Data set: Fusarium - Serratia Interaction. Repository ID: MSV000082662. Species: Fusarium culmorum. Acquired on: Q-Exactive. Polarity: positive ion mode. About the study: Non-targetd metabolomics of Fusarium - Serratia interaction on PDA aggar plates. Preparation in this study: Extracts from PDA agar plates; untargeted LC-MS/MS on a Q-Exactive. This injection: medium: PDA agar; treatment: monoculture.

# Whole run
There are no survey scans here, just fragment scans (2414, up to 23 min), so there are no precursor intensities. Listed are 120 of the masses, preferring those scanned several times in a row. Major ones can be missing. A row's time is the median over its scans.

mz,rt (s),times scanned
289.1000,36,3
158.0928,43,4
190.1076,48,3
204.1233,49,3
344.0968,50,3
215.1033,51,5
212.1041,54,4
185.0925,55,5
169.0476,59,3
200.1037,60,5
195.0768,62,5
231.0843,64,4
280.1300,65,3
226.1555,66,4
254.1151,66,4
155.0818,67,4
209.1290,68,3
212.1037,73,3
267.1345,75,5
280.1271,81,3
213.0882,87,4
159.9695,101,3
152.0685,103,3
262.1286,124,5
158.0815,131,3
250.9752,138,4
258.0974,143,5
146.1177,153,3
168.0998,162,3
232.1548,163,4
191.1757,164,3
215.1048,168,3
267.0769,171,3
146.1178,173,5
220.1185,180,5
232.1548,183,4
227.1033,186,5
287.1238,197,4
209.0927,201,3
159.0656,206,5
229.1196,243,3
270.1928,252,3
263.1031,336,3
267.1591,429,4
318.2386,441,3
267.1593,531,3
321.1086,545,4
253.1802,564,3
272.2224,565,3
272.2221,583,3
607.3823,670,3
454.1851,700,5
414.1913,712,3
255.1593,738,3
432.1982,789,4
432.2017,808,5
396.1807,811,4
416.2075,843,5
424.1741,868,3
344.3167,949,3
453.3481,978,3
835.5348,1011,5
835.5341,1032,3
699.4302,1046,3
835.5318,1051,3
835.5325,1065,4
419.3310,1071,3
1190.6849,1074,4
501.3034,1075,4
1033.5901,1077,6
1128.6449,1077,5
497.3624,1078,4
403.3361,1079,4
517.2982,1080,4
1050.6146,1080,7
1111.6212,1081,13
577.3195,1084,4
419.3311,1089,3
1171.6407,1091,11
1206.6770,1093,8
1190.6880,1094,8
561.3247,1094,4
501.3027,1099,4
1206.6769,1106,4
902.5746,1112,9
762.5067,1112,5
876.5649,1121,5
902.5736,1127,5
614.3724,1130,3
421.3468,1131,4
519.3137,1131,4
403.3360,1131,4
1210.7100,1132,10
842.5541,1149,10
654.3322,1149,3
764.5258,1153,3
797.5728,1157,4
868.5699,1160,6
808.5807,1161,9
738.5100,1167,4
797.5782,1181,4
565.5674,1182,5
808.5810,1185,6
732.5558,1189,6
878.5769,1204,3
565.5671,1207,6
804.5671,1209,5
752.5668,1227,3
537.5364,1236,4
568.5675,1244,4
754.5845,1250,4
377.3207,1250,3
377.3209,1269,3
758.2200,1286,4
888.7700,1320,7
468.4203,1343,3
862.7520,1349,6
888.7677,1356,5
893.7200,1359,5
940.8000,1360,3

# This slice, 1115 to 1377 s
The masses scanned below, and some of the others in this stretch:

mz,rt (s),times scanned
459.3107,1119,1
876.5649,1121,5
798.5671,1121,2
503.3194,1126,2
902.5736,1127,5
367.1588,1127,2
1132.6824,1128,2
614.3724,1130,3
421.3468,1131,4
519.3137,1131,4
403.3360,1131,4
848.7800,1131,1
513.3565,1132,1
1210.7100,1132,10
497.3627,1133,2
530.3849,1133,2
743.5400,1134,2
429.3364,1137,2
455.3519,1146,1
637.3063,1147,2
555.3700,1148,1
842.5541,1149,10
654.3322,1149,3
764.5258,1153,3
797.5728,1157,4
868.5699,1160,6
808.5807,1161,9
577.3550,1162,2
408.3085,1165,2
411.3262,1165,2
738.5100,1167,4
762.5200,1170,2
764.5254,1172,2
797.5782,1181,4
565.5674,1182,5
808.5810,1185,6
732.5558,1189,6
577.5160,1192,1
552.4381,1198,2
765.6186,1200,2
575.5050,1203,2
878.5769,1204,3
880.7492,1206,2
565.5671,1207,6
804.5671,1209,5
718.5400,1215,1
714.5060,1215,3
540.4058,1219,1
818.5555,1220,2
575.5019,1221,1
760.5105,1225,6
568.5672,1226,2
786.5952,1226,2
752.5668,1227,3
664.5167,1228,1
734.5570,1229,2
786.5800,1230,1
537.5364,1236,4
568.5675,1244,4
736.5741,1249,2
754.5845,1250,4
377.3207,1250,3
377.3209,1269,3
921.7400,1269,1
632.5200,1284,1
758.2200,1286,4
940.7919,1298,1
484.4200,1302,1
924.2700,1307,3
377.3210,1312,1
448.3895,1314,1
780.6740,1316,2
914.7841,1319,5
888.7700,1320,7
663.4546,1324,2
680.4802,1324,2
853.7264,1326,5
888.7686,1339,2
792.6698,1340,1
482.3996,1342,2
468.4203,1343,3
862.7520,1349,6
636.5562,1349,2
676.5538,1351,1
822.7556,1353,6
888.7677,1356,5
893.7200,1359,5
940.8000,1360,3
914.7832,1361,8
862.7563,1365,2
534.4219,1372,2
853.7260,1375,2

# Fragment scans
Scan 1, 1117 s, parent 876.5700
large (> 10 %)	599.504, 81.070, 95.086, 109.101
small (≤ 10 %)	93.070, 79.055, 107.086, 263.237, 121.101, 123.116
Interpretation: Small ions: 123.116 C9H15+, 121.101 C9H13+, 109.101 C8H13+, 107.086 C8H11+, 95.086 C7H11+, 93.070 C7H9+, 81.070 C6H9+, 79.055 C6H7+. No formula scored well. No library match.

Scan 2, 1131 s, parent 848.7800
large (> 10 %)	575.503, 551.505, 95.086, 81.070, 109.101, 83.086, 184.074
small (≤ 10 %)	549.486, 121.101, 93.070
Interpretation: Small ions: 121.101 C9H13+, 109.101 C8H13+, 95.086 C7H11+, 93.070 C7H9+, 83.086 C6H11+, 81.070 C6H9+. No formula scored well. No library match.

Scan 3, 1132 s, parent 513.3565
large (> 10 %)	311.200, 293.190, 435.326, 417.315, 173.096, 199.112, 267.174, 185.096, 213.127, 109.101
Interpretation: Likely formula C32H48O5 ([M+H]+, ion C32H49O5+).
Possible structures for C32H48O5 [M+H]+ (probability):
C=C(CCC(C)C1CC=C2C3=C(C(=O)C(OC(C)=O)C21C)C1(C)CC(O)C(O)C(C)(C)C1CC3)C(C)C, p=0.14
C=C(CCC(C)C1CC(=O)C2=C3CCC4C(C)(CC(O)C(O)C4(C)C)C3=CC(OC(C)=O)C21C)C(C)C, p=0.03
none of these, p=0.83
Peak formulas, by exact mass:
109.101: C8H13+
173.096: C12H13O+
185.096: C13H13O+
199.112: C14H15O+
213.127: C15H17O+
267.174: C19H23O+
293.190: C21H25O+
311.200: C21H27O2+
417.315: C30H41O+
435.326: C30H43O2+ (C2H6O3 lost)

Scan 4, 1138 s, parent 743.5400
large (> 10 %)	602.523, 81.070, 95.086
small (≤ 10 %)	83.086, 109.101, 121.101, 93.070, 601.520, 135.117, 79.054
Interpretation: Ion formula probably C41H77NO8P+. What was isolated is the M+1 isotope of that ion.

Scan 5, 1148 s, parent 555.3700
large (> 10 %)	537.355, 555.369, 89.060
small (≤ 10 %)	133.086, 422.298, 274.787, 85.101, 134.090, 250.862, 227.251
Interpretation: Small ions: 133.086 C6H13O3+, 89.060 C4H9O2+, 85.101 C6H13+. No formula scored well. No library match.

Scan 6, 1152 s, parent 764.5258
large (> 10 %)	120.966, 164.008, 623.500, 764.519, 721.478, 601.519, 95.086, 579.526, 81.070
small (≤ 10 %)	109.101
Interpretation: Small ions: 109.101 C8H13+, 95.086 C7H11+, 81.070 C6H9+. No formula scored well. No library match.

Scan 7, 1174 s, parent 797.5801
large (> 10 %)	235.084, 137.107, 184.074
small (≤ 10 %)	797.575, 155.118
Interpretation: Likely the lipid PC 36:5 (C44H78NO8P, [M+NH4]+). This ion alone may not settle the call.
Peak formulas, by exact mass:
137.107: C8H13N2+
155.118: C8H15N2O+
184.074: C5H15NO4P+
235.084: C8H16N2O4P+
797.575: C44H82N2O8P+ (precursor)

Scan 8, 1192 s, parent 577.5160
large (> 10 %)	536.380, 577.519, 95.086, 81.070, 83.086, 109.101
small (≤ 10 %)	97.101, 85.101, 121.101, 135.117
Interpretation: Small ions: 135.117 C10H15+, 121.101 C9H13+, 109.101 C8H13+, 97.101 C7H13+, 95.086 C7H11+, 85.101 C6H13+, 83.086 C6H11+, 81.070 C6H9+. No formula scored well. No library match.

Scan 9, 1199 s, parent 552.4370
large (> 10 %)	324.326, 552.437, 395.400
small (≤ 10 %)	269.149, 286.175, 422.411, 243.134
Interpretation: Tentative formulas, best first: C31H58N3O5+ 0.70. If right, neutral C31H57N3O5, [M+H]+. Assuming C31H58N3O5+: assigned product ions: 422.411 C26H52N3O+, 395.400 C25H51N2O+, 324.326 C21H42NO+, 286.175 C13H24N3O4+, 269.149 C13H21N2O4+, 243.134 C11H19N2O4+. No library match.

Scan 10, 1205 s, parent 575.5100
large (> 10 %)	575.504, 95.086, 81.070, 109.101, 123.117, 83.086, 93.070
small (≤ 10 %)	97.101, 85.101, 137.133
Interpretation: Small ions: 137.133 C10H17+, 123.117 C9H15+, 109.101 C8H13+, 97.101 C7H13+, 95.086 C7H11+, 93.070 C7H9+, 85.101 C6H13+, 83.086 C6H11+, 81.070 C6H9+. No formula scored well. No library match.

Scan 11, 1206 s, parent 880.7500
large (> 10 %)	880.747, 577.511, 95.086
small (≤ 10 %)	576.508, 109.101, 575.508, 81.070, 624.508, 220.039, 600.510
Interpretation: Ion formula probably C55H100NaO6+. What was isolated is the M+1 isotope of that ion.

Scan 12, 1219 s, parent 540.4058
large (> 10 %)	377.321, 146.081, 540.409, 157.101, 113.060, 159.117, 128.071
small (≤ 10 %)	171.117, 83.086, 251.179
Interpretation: Ion formula probably C34H54NO4+. Class: Steroids and steroid derivatives.
Peak formulas, by exact mass:
83.086: C6H11+
113.060: C6H9O2+
128.071: C6H10NO2+
146.081: C6H12NO3+
157.101: C12H13+
159.117: C12H15+
171.117: C13H15+
251.179: C19H23+
377.321: C28H41+
540.409: C34H54NO4+ (precursor)

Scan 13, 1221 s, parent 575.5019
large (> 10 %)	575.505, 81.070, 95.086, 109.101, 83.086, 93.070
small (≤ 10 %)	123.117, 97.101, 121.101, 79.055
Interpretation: Tentative formulas, best first: C37H67O4+ 0.51; C35H68NaO4+ 0.12. If right, neutral C37H66O4, [M+H]+. Assuming C37H67O4+: assigned ions: 123.117 C9H15+, 121.101 C9H13+, 109.101 C8H13+, 97.101 C7H13+, 95.086 C7H11+, 93.070 C7H9+, 83.086 C6H11+, 81.070 C6H9+, 79.055 C6H7+. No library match.

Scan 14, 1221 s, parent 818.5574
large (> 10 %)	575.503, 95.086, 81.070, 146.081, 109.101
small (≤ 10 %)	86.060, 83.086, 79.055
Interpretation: Small ions: 146.081 C6H12NO3+, 109.101 C8H13+, 95.086 C7H11+, 86.060 C4H8NO+, 81.070 C6H9+. No formula scored well. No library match.

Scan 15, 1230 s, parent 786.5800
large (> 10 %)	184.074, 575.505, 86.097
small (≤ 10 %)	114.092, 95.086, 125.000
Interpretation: Small ions: 114.092 C6H12NO+, 86.097 C5H12N+. No formula scored well. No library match.

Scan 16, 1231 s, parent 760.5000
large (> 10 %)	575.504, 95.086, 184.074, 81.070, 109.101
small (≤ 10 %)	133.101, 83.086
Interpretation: Small ions: 109.101 C8H13+, 95.086 C7H11+, 81.070 C6H9+. No formula scored well. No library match.

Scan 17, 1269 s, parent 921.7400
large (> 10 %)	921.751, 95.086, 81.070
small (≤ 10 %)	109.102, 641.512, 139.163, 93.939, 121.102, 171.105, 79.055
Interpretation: Ion formula probably C57H100NaO7+.

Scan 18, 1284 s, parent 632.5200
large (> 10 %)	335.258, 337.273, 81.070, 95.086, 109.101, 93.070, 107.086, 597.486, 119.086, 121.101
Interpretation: Small ions: 121.101 C9H13+, 119.086 C9H11+, 109.101 C8H13+, 107.086 C8H11+, 95.086 C7H11+, 93.070 C7H9+, 81.070 C6H9+. No formula scored well. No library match.

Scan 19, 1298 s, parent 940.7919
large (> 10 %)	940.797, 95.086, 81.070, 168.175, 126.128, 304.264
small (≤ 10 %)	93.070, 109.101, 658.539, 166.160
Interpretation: Ion formula probably C57H107NNaO7+. This ion alone may not settle the call.
Peak formulas, by exact mass:
81.070: C6H9+
93.070: C7H9+
95.086: C7H11+
109.101: C8H13+
126.128: C8H16N+
166.160: C11H20N+
168.175: C11H22N+
304.264: C20H34NO+
940.797: C57H107NNaO7+ (precursor)

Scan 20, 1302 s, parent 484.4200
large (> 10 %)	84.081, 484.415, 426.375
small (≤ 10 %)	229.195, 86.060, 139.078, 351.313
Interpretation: Small ions: 86.060 C4H8NO+, 84.081 C5H10N+. Tentative formulas, best first: C29H58NO2S+ 0.20. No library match.

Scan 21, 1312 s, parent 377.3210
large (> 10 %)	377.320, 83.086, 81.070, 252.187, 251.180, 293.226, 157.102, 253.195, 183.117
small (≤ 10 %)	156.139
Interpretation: The ion is C28H41+. Class: Steroids and steroid derivatives.
Possible structures (probability):
CC(C)C(C)C=CC(C)C1CCC2C3=CC=C4C=CCCC4(C)C3=CCC21C as [M+H]+, p=0.10
1alpha-hydroxyvitamin D2, C=C1C(=CC=C2CCCC3(C)C2CCC3C(C)C=CC(C)C(C)C)CC(O)CC1O as [M+H-2H2O]+, p=0.03
none of these, p=0.87
Peak formulas, by exact mass:
81.070: C6H9+
83.086: C6H11+
157.102: C12H13+
183.117: C14H15+
251.180: C19H23+
252.187: C19H24+•
253.195: C19H25+
293.226: C22H29+ (C6H12 lost)
377.320: C28H41+ (precursor)

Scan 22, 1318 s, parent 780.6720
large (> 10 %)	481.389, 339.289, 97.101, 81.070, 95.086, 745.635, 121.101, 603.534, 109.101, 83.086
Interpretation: Likely formula C47H86O7 ([M+NH4]+, ion C47H90NO7+). Class: Glycerolipids.
Peak formulas, by exact mass:
81.070: C6H9+
83.086: C6H11+
95.086: C7H11+
97.101: C7H13+
109.101: C8H13+
121.101: C9H13+
339.289: C21H39O3+
481.389: C29H53O5+
603.534: C39H71O4+
745.635: C47H85O6+ (H2O + NH3 lost)

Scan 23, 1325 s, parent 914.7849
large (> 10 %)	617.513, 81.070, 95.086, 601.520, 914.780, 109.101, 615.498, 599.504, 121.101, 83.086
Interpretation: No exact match. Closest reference: TG 53:4 ([M+NH4]+ 886.7858), shifted by +27.9949 (+CO). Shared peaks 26, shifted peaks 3. So [M+NH4]+ of C57H100O7. The scaffold is a hypothesis.
Peak formulas, by exact mass:
95.086: C7H11+
109.101: C8H13+
121.101: C9H13+
599.504: C39H67O4+
601.520: C39H69O4+
615.498: C39H67O5+
914.780: C57H104NO7+ (precursor)

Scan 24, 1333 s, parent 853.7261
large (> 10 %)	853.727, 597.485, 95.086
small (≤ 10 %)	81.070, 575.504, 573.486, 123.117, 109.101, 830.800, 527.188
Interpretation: Likely formula C53H98O6 ([M+Na]+, ion C53H98NaO6+). Class: Glycerolipids. A better scan would help confirm this.
Peak formulas, by exact mass:
81.070: C6H9+
95.086: C7H11+
109.101: C8H13+
123.117: C9H15+
597.485: C37H66NaO4+
853.727: C53H98NaO6+ (precursor)

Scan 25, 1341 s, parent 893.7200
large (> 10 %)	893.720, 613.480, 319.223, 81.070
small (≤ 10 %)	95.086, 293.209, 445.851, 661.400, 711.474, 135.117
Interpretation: Small ions: 135.117 C10H15+, 95.086 C7H11+, 81.070 C6H9+. No formula scored well. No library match.

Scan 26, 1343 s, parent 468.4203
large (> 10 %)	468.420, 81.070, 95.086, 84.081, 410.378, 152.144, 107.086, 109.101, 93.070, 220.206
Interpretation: Likely formula C32H53NO ([M+H]+, ion C32H54NO+).
Peak formulas, by exact mass:
81.070: C6H9+
84.081: C5H10N+
93.070: C7H9+
95.086: C7H11+
107.086: C8H11+
109.101: C8H13+
152.144: C10H18N+
220.206: C15H26N+
410.378: C29H48N+ (C3H6O lost)
468.420: C32H54NO+ (precursor)

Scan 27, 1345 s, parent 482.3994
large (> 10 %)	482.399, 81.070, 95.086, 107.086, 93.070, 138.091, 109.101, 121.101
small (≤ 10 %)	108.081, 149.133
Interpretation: Likely formula C32H51NO2 ([M+H]+, ion C32H52NO2+).
Peak formulas, by exact mass:
81.070: C6H9+
93.070: C7H9+
95.086: C7H11+
107.086: C8H11+
108.081: C7H10N+
109.101: C8H13+
121.101: C9H13+
138.091: C8H12NO+
149.133: C11H17+
482.399: C32H52NO2+ (precursor)

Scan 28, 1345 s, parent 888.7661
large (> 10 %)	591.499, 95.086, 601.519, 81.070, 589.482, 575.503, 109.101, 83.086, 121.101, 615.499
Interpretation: Ion formula probably C55H102NO7+.
Peak formulas, by exact mass:
81.070: C6H9+
83.086: C6H11+
95.086: C7H11+
109.101: C8H13+
121.101: C9H13+
575.503: C37H67O4+
589.482: C37H65O5+
591.499: C37H67O5+
601.519: C39H69O4+
615.499: C39H67O5+

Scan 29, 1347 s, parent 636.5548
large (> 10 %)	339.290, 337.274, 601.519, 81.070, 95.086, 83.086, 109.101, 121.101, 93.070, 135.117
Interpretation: diacylglycerol; DG 18:1_18:2; C39H70O5; [M+NH4]+.
Peak formulas, by exact mass:
81.070: C6H9+
83.086: C6H11+
93.070: C7H9+
95.086: C7H11+
109.101: C8H13+
121.101: C9H13+
135.117: C10H15+
337.274: C21H37O3+
339.290: C21H39O3+
601.519: C39H69O4+ (H2O + NH3 lost)

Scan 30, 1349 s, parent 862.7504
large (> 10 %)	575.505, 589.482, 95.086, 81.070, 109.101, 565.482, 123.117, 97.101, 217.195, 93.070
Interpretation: Likely formula C53H96O7 ([M+NH4]+, ion C53H100NO7+). Class: Glycerolipids.
Peak formulas, by exact mass:
81.070: C6H9+
93.070: C7H9+
95.086: C7H11+
97.101: C7H13+
109.101: C8H13+
123.117: C9H15+
217.195: C16H25+
565.482: C35H65O5+
575.505: C37H67O4+
589.482: C37H65O5+

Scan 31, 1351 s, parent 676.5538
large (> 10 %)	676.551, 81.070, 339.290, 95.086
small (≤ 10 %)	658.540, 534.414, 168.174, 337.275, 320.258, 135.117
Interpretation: Ion formula probably C41H74NO6+.
Peak formulas, by exact mass:
81.070: C6H9+
95.086: C7H11+
135.117: C10H15+
168.174: C11H22N+
320.258: C20H34NO2+
337.275: C21H37O3+
339.290: C21H39O3+
534.414: C32H56NO5+
658.540: C41H72NO5+ (H2O lost)
676.551: C41H74NO6+ (precursor)

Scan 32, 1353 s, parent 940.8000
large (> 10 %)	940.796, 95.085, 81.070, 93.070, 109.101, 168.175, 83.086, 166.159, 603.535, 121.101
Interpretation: Small ions: 168.175 C11H22N+, 166.159 C11H20N+, 121.101 C9H13+, 109.101 C8H13+, 95.085 C7H11+, 93.070 C7H9+, 83.086 C6H11+, 81.070 C6H9+. No formula scored well. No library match.

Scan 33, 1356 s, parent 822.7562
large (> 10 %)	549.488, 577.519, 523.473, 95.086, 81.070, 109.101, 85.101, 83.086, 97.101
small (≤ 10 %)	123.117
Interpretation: triacylglycerol; TG 48:1; C51H96O6; [M+NH4]+. Only the total of carbons and double bonds is known.
Peak formulas, by exact mass:
81.070: C6H9+
83.086: C6H11+
85.101: C6H13+
95.086: C7H11+
97.101: C7H13+
109.101: C8H13+
123.117: C9H15+
523.473: C33H63O4+
549.488: C35H65O4+
577.519: C37H69O4+

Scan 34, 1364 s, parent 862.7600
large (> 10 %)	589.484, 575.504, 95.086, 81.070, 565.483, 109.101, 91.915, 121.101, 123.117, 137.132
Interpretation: Small ions: 137.132 C10H17+, 123.117 C9H15+, 121.101 C9H13+, 109.101 C8H13+, 95.086 C7H11+, 81.070 C6H9+. No formula scored well. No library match.

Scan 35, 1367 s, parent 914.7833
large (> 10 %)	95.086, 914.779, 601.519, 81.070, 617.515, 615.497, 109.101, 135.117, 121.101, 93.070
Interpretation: The ion is C57H104NO7+.
Peak formulas, by exact mass:
81.070: C6H9+
93.070: C7H9+
95.086: C7H11+
109.101: C8H13+
121.101: C9H13+
135.117: C10H15+
601.519: C39H69O4+
615.497: C39H67O5+
617.515: C39H69O5+
914.779: C57H104NO7+ (precursor)

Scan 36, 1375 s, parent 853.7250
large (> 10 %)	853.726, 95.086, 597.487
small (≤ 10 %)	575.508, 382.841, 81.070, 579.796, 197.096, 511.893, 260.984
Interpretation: Likely formula C53H98O6 ([M+Na]+, ion C53H98NaO6+). Class: Glycerolipids. A better scan would help confirm this.
Peak formulas, by exact mass:
81.070: C6H9+
95.086: C7H11+
197.096: C14H13O+
597.487: C37H66NaO4+
853.726: C53H98NaO6+ (precursor)

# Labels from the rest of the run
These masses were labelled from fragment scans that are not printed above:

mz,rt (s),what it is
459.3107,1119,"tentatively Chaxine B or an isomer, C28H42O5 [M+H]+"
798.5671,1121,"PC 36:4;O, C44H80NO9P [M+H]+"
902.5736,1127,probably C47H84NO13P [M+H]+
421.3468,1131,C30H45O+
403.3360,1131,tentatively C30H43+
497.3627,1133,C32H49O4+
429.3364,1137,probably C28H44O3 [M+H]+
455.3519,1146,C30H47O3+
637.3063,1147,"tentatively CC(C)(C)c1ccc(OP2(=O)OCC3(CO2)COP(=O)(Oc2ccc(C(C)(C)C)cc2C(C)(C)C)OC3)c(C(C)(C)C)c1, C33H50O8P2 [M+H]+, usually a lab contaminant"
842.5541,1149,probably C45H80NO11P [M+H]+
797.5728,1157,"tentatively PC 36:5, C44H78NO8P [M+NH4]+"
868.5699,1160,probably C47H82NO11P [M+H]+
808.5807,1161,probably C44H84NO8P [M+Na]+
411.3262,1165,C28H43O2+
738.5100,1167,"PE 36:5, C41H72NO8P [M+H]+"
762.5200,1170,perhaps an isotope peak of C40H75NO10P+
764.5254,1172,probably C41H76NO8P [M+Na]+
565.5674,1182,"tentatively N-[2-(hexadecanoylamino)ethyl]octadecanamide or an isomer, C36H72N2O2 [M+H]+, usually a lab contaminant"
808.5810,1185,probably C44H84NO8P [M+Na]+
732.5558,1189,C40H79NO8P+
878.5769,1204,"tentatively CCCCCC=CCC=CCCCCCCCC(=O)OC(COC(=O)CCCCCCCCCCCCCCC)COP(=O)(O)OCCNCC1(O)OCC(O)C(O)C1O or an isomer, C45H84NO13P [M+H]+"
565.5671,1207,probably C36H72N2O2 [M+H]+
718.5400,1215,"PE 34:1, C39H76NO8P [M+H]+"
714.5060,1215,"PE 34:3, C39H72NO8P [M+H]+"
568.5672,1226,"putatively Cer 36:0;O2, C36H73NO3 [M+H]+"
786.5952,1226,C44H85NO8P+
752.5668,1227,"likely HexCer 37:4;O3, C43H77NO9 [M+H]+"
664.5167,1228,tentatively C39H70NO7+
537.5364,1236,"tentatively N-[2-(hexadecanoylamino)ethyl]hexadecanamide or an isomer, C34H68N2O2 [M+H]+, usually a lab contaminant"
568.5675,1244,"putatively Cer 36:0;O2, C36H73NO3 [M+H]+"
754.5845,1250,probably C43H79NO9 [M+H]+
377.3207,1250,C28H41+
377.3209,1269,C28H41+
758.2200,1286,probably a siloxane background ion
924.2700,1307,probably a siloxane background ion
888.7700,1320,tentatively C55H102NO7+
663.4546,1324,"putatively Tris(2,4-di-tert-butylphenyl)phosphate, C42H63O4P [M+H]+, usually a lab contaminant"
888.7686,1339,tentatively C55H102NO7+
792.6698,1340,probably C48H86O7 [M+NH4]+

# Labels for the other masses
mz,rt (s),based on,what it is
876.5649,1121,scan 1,not assigned
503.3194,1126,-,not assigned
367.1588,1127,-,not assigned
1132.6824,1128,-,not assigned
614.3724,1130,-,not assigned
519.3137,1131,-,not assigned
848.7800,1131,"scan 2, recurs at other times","not assigned (perhaps background, or a peak's tail)"
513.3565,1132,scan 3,probably C32H48O5 [M+H]+
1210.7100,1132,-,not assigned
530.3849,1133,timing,probably [M+NH4]+ of the molecule that gives 513.3565 (C32H48O5)
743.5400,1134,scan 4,perhaps an isotope peak of C41H77NO8P+
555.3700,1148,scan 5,not assigned
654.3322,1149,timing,"probably [M+NH4]+ of the molecule that gives 637.3063 (C33H50O8P2), usually a lab contaminant"
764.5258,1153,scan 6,not assigned
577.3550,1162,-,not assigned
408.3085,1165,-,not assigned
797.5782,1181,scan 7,"likely PC 36:5, C44H78NO8P [M+NH4]+"
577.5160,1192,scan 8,not assigned
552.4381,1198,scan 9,not assigned
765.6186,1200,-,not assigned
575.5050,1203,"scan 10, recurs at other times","not assigned (perhaps background, or a peak's tail)"
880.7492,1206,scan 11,perhaps an isotope peak of C55H100NaO6+
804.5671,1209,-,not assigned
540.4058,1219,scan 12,tentatively C34H54NO4+
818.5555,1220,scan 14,not assigned
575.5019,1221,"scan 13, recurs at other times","not assigned (perhaps background, or a peak's tail)"
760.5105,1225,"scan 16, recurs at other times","not assigned (perhaps background, or a peak's tail)"
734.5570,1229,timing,probably [M+H-H2O]+ of the molecule that gives 752.5668 (likely HexCer 37:4;O3)
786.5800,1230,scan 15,not assigned
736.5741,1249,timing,probably [M+H-H2O]+ of the molecule that gives 754.5845 (C43H79NO9)
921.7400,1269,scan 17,perhaps an isotope peak of C57H100NaO7+
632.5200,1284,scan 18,not assigned
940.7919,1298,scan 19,tentatively C57H107NNaO7+
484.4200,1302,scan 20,not assigned
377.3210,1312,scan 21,C28H41+
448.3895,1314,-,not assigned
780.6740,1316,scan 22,probably C47H86O7 [M+NH4]+
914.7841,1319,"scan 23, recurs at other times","probably C57H100O7 [M+NH4]+ (perhaps background, or a peak's tail)"
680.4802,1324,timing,"probably [M+NH4]+ of the molecule that gives 663.4546 (putatively Tris(2,4-di-tert-butylphenyl)phosphate), usually a lab contaminant"
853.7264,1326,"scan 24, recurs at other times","probably C53H98O6 [M+Na]+ (perhaps background, or a peak's tail)"
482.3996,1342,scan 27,probably C32H51NO2 [M+H]+
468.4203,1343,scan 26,probably C32H53NO [M+H]+
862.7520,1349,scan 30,probably C53H96O7 [M+NH4]+
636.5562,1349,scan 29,"DG 18:1_18:2, C39H70O5 [M+NH4]+"
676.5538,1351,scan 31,tentatively C41H74NO6+
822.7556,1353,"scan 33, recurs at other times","TG 48:1, C51H96O6 [M+NH4]+ (perhaps background, or a peak's tail)"
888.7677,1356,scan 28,tentatively C55H102NO7+
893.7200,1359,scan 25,not assigned
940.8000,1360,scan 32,not assigned
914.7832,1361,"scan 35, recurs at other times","C57H104NO7+ (perhaps background, or a peak's tail)"
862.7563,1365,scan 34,not assigned
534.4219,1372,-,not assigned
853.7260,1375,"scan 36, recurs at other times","probably C53H98O6 [M+Na]+ (perhaps background, or a peak's tail)"

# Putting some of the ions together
- At 1132 s, 2 masses probably come from one molecule, C32H48O5: 513.3565 [M+H]+ and 530.3849 [M+NH4]+.
- At 1147 s, 2 masses probably come from one molecule, tentatively CC(C)(C)c1ccc(OP2(=O)OCC3(CO2)COP(=O)(Oc2ccc(C(C)(C)C)cc2C(C)(C)C)OC3)c(C(C)(C)C)c1 (C33H50O8P2), usually a lab contaminant: 637.3063 [M+H]+ and 654.3322 [M+NH4]+.
- At 1227 s, 2 masses probably come from one molecule, likely HexCer 37:4;O3 (C43H77NO9): 752.5668 [M+H]+ and 734.5570 [M+H-H2O]+.
- At 1250 s, 2 masses probably come from one molecule, C43H79NO9: 754.5845 [M+H]+ and 736.5741 [M+H-H2O]+.
- At 1324 s, 2 masses probably come from one molecule, putatively Tris(2,4-di-tert-butylphenyl)phosphate (C42H63O4P), usually a lab contaminant: 663.4546 [M+H]+ and 680.4802 [M+NH4]+.